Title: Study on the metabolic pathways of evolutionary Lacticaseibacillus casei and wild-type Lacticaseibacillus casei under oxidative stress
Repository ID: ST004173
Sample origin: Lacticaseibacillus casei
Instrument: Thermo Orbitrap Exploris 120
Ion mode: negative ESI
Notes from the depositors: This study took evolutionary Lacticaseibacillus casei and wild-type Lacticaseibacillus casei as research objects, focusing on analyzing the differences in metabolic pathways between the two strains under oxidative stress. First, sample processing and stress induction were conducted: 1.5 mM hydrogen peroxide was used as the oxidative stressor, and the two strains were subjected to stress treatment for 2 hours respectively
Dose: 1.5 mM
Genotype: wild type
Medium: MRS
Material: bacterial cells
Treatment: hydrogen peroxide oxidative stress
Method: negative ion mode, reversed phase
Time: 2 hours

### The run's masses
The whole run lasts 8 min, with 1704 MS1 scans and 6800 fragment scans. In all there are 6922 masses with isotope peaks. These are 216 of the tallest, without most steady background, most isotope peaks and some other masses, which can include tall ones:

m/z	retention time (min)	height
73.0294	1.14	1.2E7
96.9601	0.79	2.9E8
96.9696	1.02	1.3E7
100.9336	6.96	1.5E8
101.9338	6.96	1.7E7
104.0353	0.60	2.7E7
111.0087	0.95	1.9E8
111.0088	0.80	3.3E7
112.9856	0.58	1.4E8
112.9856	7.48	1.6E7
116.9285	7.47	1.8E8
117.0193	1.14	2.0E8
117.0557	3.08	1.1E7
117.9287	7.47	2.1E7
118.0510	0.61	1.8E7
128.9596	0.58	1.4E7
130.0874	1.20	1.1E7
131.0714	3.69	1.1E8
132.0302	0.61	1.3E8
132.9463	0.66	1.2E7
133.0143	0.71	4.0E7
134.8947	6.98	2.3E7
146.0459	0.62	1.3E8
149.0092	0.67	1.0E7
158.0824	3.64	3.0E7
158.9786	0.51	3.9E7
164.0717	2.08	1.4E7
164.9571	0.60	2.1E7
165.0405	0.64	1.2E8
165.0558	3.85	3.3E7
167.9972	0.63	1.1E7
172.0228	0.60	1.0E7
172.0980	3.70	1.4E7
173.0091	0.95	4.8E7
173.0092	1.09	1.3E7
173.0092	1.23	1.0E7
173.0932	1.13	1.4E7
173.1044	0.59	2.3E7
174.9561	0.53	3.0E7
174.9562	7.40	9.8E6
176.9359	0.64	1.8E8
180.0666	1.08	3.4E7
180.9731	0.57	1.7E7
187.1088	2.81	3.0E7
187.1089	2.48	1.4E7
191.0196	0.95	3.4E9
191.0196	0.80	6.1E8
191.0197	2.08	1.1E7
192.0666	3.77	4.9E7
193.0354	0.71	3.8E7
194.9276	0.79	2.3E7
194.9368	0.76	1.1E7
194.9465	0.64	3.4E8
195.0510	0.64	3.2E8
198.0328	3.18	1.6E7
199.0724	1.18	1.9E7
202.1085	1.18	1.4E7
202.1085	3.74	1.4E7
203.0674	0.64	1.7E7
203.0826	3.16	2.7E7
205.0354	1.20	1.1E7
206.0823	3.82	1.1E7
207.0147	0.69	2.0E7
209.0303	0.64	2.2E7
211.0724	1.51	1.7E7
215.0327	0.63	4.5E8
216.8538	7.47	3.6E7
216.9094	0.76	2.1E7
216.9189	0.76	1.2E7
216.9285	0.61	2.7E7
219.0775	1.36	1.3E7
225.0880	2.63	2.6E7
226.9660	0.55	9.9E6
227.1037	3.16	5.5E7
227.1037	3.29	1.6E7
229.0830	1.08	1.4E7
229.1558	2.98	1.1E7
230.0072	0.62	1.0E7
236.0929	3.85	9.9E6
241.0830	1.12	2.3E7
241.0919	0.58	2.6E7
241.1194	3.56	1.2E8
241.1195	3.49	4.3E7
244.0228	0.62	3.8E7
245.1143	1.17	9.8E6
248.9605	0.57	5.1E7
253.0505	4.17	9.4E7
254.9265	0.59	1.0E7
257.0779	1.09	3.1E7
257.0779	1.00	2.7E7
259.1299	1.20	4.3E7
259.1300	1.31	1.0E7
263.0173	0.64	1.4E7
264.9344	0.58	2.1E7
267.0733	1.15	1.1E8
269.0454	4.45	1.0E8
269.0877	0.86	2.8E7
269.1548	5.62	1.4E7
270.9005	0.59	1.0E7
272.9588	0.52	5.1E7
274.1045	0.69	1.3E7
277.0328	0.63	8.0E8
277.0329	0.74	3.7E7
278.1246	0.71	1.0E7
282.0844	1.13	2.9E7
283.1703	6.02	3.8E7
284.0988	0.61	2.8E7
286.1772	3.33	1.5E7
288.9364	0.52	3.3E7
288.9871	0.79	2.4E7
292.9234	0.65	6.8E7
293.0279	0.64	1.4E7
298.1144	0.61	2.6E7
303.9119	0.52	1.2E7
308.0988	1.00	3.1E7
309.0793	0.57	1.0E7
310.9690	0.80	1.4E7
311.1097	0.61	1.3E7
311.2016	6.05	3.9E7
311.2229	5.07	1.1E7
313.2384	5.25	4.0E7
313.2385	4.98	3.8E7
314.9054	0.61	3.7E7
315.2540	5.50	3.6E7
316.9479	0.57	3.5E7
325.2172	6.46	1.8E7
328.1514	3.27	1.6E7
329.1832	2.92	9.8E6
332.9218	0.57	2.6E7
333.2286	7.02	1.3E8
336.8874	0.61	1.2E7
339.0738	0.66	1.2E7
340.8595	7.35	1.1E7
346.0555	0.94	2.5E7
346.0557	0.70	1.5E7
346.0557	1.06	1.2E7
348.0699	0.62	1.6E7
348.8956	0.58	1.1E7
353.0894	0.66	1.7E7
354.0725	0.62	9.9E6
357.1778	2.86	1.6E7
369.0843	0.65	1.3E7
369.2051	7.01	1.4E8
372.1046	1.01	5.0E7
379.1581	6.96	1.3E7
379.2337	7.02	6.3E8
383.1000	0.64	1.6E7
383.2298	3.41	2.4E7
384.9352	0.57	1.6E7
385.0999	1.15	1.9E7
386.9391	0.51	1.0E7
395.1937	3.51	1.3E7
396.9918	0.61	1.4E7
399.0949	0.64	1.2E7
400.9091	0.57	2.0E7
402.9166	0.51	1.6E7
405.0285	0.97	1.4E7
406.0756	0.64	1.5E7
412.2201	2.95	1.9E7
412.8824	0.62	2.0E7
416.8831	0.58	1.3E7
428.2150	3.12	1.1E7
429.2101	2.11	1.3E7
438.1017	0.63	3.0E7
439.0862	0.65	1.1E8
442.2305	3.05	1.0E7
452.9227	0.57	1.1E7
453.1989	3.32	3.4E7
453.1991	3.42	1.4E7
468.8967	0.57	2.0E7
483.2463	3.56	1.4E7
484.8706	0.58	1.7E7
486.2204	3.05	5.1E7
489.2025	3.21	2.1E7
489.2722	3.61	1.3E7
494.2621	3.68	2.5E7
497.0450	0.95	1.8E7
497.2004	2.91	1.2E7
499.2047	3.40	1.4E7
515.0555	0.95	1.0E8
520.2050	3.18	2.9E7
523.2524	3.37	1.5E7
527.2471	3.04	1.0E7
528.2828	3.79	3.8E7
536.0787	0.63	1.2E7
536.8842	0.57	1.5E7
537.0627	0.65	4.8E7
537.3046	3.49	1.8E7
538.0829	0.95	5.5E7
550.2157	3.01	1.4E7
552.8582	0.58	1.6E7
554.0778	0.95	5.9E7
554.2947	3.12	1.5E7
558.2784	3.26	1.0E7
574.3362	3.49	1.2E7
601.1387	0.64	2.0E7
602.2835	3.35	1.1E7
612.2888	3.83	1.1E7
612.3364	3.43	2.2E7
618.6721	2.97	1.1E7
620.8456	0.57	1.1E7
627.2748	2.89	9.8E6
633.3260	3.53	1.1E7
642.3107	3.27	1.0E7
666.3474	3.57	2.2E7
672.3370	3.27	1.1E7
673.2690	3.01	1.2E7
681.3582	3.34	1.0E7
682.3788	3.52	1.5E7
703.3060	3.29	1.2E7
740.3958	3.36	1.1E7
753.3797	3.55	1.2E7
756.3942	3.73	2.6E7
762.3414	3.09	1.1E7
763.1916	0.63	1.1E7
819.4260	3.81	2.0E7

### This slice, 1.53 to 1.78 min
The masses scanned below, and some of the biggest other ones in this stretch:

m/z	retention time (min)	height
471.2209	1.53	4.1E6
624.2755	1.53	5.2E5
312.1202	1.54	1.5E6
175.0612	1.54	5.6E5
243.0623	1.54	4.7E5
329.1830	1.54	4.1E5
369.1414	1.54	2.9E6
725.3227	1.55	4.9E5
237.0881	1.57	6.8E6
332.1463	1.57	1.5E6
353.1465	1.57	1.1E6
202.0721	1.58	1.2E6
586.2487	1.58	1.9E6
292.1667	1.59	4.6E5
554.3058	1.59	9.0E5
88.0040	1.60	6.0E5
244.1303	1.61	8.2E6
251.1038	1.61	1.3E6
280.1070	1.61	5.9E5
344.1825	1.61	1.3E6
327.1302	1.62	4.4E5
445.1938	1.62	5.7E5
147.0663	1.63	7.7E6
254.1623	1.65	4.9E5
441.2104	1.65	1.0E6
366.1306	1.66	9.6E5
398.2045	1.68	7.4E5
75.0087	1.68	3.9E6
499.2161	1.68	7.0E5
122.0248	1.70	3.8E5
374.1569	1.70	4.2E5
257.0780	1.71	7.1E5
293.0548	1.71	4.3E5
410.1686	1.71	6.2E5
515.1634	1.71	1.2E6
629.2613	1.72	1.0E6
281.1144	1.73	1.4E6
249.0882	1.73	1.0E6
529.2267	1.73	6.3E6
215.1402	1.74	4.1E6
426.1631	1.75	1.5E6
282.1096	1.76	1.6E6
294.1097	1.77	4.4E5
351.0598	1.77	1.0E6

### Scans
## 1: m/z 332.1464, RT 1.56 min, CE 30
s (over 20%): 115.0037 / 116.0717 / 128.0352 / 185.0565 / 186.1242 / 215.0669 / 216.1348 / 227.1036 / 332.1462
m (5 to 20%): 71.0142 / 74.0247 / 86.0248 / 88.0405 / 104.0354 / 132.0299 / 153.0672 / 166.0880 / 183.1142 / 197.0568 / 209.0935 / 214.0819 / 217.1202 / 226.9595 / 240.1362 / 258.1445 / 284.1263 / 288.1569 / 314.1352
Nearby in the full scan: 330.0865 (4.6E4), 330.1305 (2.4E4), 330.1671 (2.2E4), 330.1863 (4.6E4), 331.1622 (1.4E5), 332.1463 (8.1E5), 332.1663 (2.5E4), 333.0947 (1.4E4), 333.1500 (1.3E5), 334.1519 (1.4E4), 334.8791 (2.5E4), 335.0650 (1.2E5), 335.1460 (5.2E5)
[M-H]- of C13H23N3O7; a weak lead is Ser-Glu-Val, CC(C)C(NC(=O)C(CCC(=O)O)NC(=O)C(N)CO)C(=O)O or something close to it. (p = 0.51).
Candidates for C13H23N3O7 [M-H]-, with the chance of each:
  37% Ser-Glu-Val, CC(C)C(NC(=O)C(CCC(=O)O)NC(=O)C(N)CO)C(=O)O
  4% Val-Glu-Ser, CC(C)C(N)C(=O)NC(CCC(=O)O)C(=O)NC(CO)C(=O)O
  59% not listed
Assigned peaks:
  332.1462: C13H22N3O7- (precursor)
  314.1352: C13H20N3O6- (H2O lost)
  288.1569: C12H22N3O5- (CO2 lost)
  240.1362: C11H18N3O3- (C2H4O4 lost)
  227.1036: C10H15N2O4-
  217.1202: C9H17N2O4-
  216.1348: C9H18N3O3-
  215.0669: C8H11N2O5-
  209.0935: C10H13N2O3-
  197.0568: C8H9N2O4-
  186.1242: C8H16N3O2-
  185.0565: C7H9N2O4-
  183.1142: C9H15N2O2-
  166.0880: C9H12NO2-
  153.0672: C7H9N2O2-
  132.0299: C4H6NO4-
  128.0352: C5H6NO3-
  116.0717: C5H10NO2-
  115.0037: C4H3O4-
  104.0354: C3H6NO3-
  88.0405: C3H6NO2-
  86.0248: C3H4NO2-
  74.0247: C2H4NO2-
  71.0142: C3H3O2-

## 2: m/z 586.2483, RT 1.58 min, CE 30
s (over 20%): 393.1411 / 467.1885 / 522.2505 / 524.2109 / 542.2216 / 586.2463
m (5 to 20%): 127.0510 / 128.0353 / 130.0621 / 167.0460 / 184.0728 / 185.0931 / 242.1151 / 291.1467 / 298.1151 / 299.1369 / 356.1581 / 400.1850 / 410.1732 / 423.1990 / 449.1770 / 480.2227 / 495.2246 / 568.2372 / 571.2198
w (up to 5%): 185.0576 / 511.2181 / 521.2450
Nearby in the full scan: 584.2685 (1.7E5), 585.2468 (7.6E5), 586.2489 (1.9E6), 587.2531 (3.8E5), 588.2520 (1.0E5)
Neutral losses: H2O to 568.2372. Small ions: 128.0353 C5H6NO3-, 127.0510 C5H7N2O2-.

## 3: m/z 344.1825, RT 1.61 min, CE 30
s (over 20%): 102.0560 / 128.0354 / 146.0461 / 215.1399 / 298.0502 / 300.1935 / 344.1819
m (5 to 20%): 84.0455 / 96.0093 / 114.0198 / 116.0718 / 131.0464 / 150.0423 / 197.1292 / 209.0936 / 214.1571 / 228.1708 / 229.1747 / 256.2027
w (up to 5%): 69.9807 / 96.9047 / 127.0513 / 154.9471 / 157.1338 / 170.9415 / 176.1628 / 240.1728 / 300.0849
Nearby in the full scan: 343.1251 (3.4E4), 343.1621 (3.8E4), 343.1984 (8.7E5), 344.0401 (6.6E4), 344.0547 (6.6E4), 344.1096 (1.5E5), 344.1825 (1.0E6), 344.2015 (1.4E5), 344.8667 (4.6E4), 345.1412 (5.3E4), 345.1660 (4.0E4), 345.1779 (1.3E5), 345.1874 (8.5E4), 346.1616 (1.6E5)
Tentative composition C15H26N3O6-. (p = 0.51).
Assigned peaks:
  344.1819: C15H26N3O6- (precursor)
  300.1935: C14H26N3O4- (CO2 lost)
  256.2027: C13H26N3O2- (C2O4 lost)
  228.1708: C11H22N3O2-
  215.1399: C10H19N2O3-
  209.0936: C10H13N2O3-
  197.1292: C10H17N2O2-
  146.0461: C5H8NO4-
  131.0464: C4H7N2O3-
  128.0354: C5H6NO3-
  116.0718: C5H10NO2-
  114.0198: C4H4NO3-
  102.0560: C4H8NO2-
  96.0093: C4H2NO2-
  84.0455: C4H6NO-

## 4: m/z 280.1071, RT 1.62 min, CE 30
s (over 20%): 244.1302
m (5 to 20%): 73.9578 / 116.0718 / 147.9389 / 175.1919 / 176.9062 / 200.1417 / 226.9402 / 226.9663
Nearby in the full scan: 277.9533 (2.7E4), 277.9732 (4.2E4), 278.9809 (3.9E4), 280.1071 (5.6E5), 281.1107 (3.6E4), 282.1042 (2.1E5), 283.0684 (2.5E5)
[M+Cl]- of C10H19N3O4; a weak lead is Ala-Gly-Val, CC(N)C(=O)NCC(=O)NC(C(=O)O)C(C)C or something close to it. This ion alone may not settle the call. (p = 0.55).
Assigned peaks:
  244.1302: C10H18N3O4- (HCl lost)
  116.0718: C5H10NO2-

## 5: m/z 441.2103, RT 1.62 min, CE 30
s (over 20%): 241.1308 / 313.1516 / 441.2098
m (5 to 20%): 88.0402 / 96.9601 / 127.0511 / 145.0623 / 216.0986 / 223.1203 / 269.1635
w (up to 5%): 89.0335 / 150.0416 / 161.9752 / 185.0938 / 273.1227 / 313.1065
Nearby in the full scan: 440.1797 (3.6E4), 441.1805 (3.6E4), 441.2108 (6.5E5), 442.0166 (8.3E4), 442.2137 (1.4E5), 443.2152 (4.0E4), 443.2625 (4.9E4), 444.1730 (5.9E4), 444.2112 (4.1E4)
Ion C18H29N6O7-, likely [M-H]- of C18H30N6O7; structure open. (p = 0.97). Likely class: Polypeptides.
Candidates for C18H30N6O7 [M-H]-, with the chance of each:
  6% CC(N)C(=O)NCC(=O)N1CCCC1C(=O)NC(C)C(=O)NCC(=O)NC(C)C(=O)O (in silico)
  4% CC(NC(=O)CNC(=O)C(C)NC(=O)C1CCCN1C(=O)C(C)NC(=O)CN)C(=O)O (in silico)
  90% not listed
Assigned peaks:
  441.2098: C18H29N6O7- (precursor)
  313.1516: C13H21N4O5-
  269.1635: C14H23NO4-•
  241.1308: C10H17N4O3-
  223.1203: C10H15N4O2-
  216.0986: C8H14N3O4-
  185.0938: C8H13N2O3-
  145.0623: C5H9N2O3-
  127.0511: C5H7N2O2-
  88.0402: C3H6NO2-

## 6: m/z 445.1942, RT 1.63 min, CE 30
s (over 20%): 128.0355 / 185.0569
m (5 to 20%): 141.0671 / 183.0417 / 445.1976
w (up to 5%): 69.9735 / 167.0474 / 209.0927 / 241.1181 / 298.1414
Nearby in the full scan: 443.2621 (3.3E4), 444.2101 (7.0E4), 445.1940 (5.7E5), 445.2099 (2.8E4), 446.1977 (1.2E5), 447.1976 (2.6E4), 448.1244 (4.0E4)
Ion C18H29N4O9-, likely [M-H]- of C18H30N4O9; structure open. (p = 0.93).
Assigned peaks:
  445.1976: C18H29N4O9- (precursor)
  298.1414: C13H20N3O5-
  185.0569: C7H9N2O4-
  183.0417: C7H7N2O4-
  141.0671: C6H9N2O2-
  128.0355: C5H6NO3-

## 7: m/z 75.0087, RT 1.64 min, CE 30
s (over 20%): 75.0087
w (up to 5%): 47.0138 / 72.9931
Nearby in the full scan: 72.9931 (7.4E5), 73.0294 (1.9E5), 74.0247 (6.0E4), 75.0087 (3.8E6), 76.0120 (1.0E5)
Composition C2H3O3-; not identified further. Possibly formed in the source.

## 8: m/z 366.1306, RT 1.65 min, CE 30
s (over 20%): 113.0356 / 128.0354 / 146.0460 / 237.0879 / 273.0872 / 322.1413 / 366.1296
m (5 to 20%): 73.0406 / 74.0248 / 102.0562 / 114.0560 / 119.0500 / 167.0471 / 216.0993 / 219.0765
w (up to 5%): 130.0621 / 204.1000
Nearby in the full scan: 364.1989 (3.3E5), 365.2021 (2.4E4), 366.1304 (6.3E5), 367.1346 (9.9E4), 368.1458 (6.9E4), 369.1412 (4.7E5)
[M-H]- of C16H21N3O7; a weak lead is Gly-Tyr-Glu, NCC(=O)NC(Cc1ccc(O)cc1)C(=O)NC(CCC(=O)O)C(=O)O or something close to it. (p = 0.64).
Assigned peaks:
  366.1296: C16H20N3O7- (precursor)
  322.1413: C15H20N3O5- (CO2 lost)
  273.0872: C14H13N2O4- (C2H7NO3 lost)
  237.0879: C11H13N2O4-
  219.0765: C11H11N2O3-
  216.0993: C8H14N3O4-
  167.0471: C7H7N2O3-
  146.0460: C5H8NO4-
  130.0621: C4H8N3O2-
  128.0354: C5H6NO3-
  119.0500: C8H7O-
  114.0560: C5H8NO2-
  113.0356: C4H5N2O2-
  102.0562: C4H8NO2-
  74.0248: C2H4NO2-
  73.0406: C2H5N2O-

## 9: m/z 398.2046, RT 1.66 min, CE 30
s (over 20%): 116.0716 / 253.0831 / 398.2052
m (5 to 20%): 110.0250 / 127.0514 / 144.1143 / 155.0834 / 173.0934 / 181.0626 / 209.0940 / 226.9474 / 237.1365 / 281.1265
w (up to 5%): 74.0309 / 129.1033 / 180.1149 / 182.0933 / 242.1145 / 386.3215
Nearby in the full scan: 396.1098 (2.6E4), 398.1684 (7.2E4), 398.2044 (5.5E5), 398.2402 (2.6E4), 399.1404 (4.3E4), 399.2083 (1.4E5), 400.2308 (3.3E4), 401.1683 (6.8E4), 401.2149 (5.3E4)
Small ions: 173.0934 C7H13N2O3-, 144.1143 C6H14N3O-, 127.0514 C5H7N2O2-, 116.0716 C5H10NO2-, 110.0250 C5H4NO2-. Ranked ion formulas (unconfirmed): C17H28N5O6-, score 0.40.

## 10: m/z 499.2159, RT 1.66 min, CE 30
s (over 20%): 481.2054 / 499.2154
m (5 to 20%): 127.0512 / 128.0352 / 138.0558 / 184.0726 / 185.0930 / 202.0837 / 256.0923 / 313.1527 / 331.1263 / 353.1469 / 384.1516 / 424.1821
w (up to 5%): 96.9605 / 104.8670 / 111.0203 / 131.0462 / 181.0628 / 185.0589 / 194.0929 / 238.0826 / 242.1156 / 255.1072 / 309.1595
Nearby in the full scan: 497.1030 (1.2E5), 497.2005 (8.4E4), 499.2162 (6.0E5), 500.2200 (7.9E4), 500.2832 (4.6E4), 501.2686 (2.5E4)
Ion C20H31N6O9-, likely [M-H]- of C20H32N6O9; structure open. (p = 0.97).
Assigned peaks:
  499.2154: C20H31N6O9- (precursor)
  481.2054: C20H29N6O8- (H2O lost)
  384.1516: C15H22N5O7-
  353.1469: C15H21N4O6-
  331.1263: C12H19N4O7-
  256.0923: C8H12N6O4-•
  238.0826: C10H12N3O4-
  202.0837: C7H12N3O4-
  194.0929: C9H12N3O2-
  185.0930: C8H13N2O3-
  185.0589: C8H5N6-
  184.0726: C7H10N3O3-
  181.0628: C8H9N2O3-
  138.0558: C7H8NO2-
  131.0462: C4H7N2O3-
  128.0352: C5H6NO3-
  127.0512: C5H7N2O2-
  111.0203: C4H3N2O2-

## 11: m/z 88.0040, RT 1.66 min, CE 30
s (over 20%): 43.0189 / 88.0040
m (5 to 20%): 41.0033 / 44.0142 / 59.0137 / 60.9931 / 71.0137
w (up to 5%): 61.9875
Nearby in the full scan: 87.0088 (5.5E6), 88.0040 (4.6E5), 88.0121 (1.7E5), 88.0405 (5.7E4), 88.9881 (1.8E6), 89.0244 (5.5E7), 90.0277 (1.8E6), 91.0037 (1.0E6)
Composition C2H2NO3-; not identified further. Much of the strong signal is not assigned to this ion.

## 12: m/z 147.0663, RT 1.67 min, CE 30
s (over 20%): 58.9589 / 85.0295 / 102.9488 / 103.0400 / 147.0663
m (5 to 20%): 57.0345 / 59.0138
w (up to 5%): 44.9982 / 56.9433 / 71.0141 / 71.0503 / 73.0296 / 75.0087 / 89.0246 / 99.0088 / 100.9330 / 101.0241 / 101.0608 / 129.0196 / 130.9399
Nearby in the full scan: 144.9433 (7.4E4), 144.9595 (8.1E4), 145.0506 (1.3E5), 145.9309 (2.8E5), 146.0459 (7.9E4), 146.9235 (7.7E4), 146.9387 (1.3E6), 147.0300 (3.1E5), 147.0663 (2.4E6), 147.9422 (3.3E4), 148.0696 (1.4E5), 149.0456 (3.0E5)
Composition C6H11O4-; not identified further. (p = 0.98).
Assigned peaks:
  147.0663: C6H11O4- (precursor)
  103.0400: C4H7O3- (C2H4O lost)
  101.0608: C5H9O2- (CH2O2 lost)
  99.0088: C4H3O3-
  85.0295: C4H5O2- (C2H6O2 lost)
  59.0138: C2H3O2- (C4H8O2 lost)
  57.0345: C3H5O- (C3H6O3 lost)
  44.9982: CHO2-

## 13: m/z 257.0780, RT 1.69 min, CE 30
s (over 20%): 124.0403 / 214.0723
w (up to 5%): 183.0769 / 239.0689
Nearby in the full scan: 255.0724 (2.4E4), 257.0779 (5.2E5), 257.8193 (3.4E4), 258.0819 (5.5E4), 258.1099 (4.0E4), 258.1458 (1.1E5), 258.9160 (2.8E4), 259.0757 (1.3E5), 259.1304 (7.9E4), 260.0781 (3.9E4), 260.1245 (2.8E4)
Composition C10H13N2O6-; not identified further. (p = 0.99).
Assigned peaks:
  214.0723: C9H12NO5- (HNCO lost)
  183.0769: C8H11N2O3- (C2H2O3 lost)
  124.0403: C6H6NO2-

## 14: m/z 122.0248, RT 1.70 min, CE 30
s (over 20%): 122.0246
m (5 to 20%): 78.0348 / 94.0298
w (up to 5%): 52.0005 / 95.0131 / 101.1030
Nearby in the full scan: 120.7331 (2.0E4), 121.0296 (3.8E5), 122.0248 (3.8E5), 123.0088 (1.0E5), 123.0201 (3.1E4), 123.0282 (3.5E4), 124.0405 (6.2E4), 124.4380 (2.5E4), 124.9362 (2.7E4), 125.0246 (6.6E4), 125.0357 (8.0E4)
Ion C6H4NO2-, likely [M-H]- of C6H5NO2; structure open. (p = 0.98).
Candidates for C6H5NO2 [M-H]-, with the chance of each:
  14% Picolinic acid, O=C(O)c1ccccn1
  3% 2-(furan-2-yl)-2-hydroxyacetonitrile, N#CC(O)c1ccco1
  3% 2-aminocyclohexa-2,5-diene-1,4-dione, NC1=CC(=O)C=CC1=O
  80% not listed
Assigned peaks:
  122.0246: C6H4NO2- (precursor)
  95.0131: C5H3O2- (HCN lost)
  94.0298: C5H4NO- (CO lost)
  78.0348: C5H4N- (CO2 lost)

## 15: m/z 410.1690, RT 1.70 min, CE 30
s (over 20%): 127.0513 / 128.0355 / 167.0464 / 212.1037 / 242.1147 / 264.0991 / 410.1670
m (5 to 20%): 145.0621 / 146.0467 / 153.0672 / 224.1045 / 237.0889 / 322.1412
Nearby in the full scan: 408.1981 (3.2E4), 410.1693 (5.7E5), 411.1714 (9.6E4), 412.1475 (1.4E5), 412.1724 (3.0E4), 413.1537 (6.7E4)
Composition C17H24N5O7-; not identified further. (p = 0.98). Likely class: Polypeptides.
Assigned peaks:
  410.1670: C17H24N5O7- (precursor)
  322.1412: C15H20N3O5- (C2H4N2O2 lost)
  264.0991: C12H14N3O4-
  242.1147: C10H16N3O4-
  237.0889: C11H13N2O4-
  224.1045: C10H14N3O3-
  212.1037: C9H14N3O3-
  167.0464: C7H7N2O3-
  153.0672: C7H9N2O2-
  145.0621: C5H9N2O3-
  128.0355: C5H6NO3-
  127.0513: C5H7N2O2-

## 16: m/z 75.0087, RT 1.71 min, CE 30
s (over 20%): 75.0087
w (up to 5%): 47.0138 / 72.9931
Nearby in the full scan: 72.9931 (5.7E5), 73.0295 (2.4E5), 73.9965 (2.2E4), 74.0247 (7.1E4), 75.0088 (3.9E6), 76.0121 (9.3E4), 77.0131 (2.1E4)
Composition C2H3O3-; not identified further. Possibly formed in the source.

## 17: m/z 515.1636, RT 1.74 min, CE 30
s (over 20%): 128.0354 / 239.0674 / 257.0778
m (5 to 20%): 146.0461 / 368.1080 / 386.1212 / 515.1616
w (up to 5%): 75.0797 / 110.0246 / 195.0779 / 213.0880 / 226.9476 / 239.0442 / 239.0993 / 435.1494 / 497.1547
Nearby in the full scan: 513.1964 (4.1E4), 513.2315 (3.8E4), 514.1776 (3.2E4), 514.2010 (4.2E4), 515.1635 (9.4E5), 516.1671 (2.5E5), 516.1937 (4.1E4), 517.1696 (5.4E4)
Comes out with scan 13, and together they fit one molecule, C10H14N2O6, as [M-H]- there and [2M-H]- here. That would make the ion C20H27N4O12-.
Assigned peaks:
  515.1616: C20H27N4O12- (precursor)
  386.1212: C15H20N3O9-
  257.0778: C10H13N2O6-
  239.0674: C10H11N2O5-
  213.0880: C9H13N2O4-
  195.0779: C9H11N2O3-
  146.0461: C5H8NO4-
  128.0354: C5H6NO3-

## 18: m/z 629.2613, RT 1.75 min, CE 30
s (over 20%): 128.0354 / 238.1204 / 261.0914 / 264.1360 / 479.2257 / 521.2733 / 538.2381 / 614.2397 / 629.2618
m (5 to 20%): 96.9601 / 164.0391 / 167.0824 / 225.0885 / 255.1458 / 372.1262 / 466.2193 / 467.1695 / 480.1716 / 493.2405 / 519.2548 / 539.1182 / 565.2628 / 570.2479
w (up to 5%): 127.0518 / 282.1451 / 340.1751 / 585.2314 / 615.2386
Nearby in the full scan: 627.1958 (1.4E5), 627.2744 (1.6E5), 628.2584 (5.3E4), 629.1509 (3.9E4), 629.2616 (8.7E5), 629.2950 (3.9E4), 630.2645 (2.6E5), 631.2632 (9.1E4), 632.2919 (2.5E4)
Ion C26H41N6O10S-, likely [M-H]- of C26H42N6O10S; structure open. (p = 0.97). Likely class: Polypeptides.
Candidates for C26H42N6O10S [M-H]-, with the chance of each:
  21% CS(=O)CCC(NC(=O)C1CCCN1C(=O)C(CCC(=O)O)NC(=O)C(CCCCN)NC(=O)C1CCC(=O)N1)C(=O)O (in silico)
  79% not listed
Assigned peaks:
  629.2618: C26H41N6O10S- (precursor)
  565.2628: C25H37N6O9- (CH4OS lost)
  538.2381: C23H34N6O9-•
  521.2733: C24H37N6O7-
  493.2405: C22H33N6O7-
  480.1716: C24H26N5O4S-
  479.2257: C21H31N6O7-
  467.1695: C18H31N2O10S-
  264.1360: C13H18N3O3-
  238.1204: C11H16N3O3-
  167.0824: C8H11N2O2-
  164.0391: C5H10NO3S-
  128.0354: C5H6NO3-
  127.0518: C5H7N2O2-
  96.9601: HO4S-

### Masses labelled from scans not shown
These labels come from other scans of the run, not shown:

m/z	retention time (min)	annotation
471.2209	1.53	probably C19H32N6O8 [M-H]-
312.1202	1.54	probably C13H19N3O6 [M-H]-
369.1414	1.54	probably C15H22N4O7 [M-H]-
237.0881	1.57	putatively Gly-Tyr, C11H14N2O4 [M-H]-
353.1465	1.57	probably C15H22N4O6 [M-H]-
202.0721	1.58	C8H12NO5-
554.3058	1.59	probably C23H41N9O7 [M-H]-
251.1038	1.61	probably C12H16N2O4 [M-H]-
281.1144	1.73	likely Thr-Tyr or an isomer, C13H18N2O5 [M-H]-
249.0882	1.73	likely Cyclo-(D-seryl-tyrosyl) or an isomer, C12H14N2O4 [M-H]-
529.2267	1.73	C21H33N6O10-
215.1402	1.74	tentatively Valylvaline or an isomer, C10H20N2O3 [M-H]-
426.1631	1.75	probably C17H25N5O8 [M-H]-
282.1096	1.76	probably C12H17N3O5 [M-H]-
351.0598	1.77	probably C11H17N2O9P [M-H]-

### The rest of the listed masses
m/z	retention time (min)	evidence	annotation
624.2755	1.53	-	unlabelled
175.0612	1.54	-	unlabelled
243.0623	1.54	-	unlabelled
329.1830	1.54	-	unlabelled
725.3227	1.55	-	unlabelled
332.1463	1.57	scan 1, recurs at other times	tentatively Ser-Glu-Val or an isomer, C13H23N3O7 [M-H]- (perhaps background, or a peak's tail)
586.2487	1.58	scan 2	unlabelled
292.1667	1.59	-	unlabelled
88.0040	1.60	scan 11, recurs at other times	probably C2H2NO3- (the spectrum may be mixed) (perhaps background, or a peak's tail)
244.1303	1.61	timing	probably [M-H]- of the molecule that gives 280.1070 (tentatively Ala-Gly-Val or an isomer)
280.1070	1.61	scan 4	tentatively Ala-Gly-Val or an isomer, C10H19N3O4 [M+Cl]-
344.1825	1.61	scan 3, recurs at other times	tentatively C15H26N3O6- (perhaps background, or a peak's tail)
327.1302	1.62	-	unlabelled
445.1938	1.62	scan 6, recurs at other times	probably C18H30N4O9 [M-H]- (perhaps background, or a peak's tail)
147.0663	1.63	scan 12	C6H11O4-
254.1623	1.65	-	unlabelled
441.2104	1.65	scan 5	probably C18H30N6O7 [M-H]-
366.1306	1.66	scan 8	tentatively Gly-Tyr-Glu or an isomer, C16H21N3O7 [M-H]-
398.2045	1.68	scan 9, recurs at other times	unlabelled (perhaps background, or a peak's tail)
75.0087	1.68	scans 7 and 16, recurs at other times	probably C2H3O3- (perhaps background, or a peak's tail)
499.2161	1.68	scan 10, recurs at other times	probably C20H32N6O9 [M-H]- (perhaps background, or a peak's tail)
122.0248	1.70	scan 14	probably C6H5NO2 [M-H]-
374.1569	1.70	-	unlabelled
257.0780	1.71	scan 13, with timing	C10H13N2O6-, probably an in-source fragment of the molecule that gives 515.1634 (tentatively C20H27N4O12-)
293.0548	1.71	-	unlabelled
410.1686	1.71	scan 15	C17H24N5O7-
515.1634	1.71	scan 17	tentatively C20H27N4O12-
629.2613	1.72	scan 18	probably C26H42N6O10S [M-H]-
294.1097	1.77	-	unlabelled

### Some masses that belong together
- At 1.61 min, 2 masses probably come from one molecule, tentatively Ala-Gly-Val or an isomer (C10H19N3O4): 280.1070 [M+Cl]- and 244.1303 [M-H]-.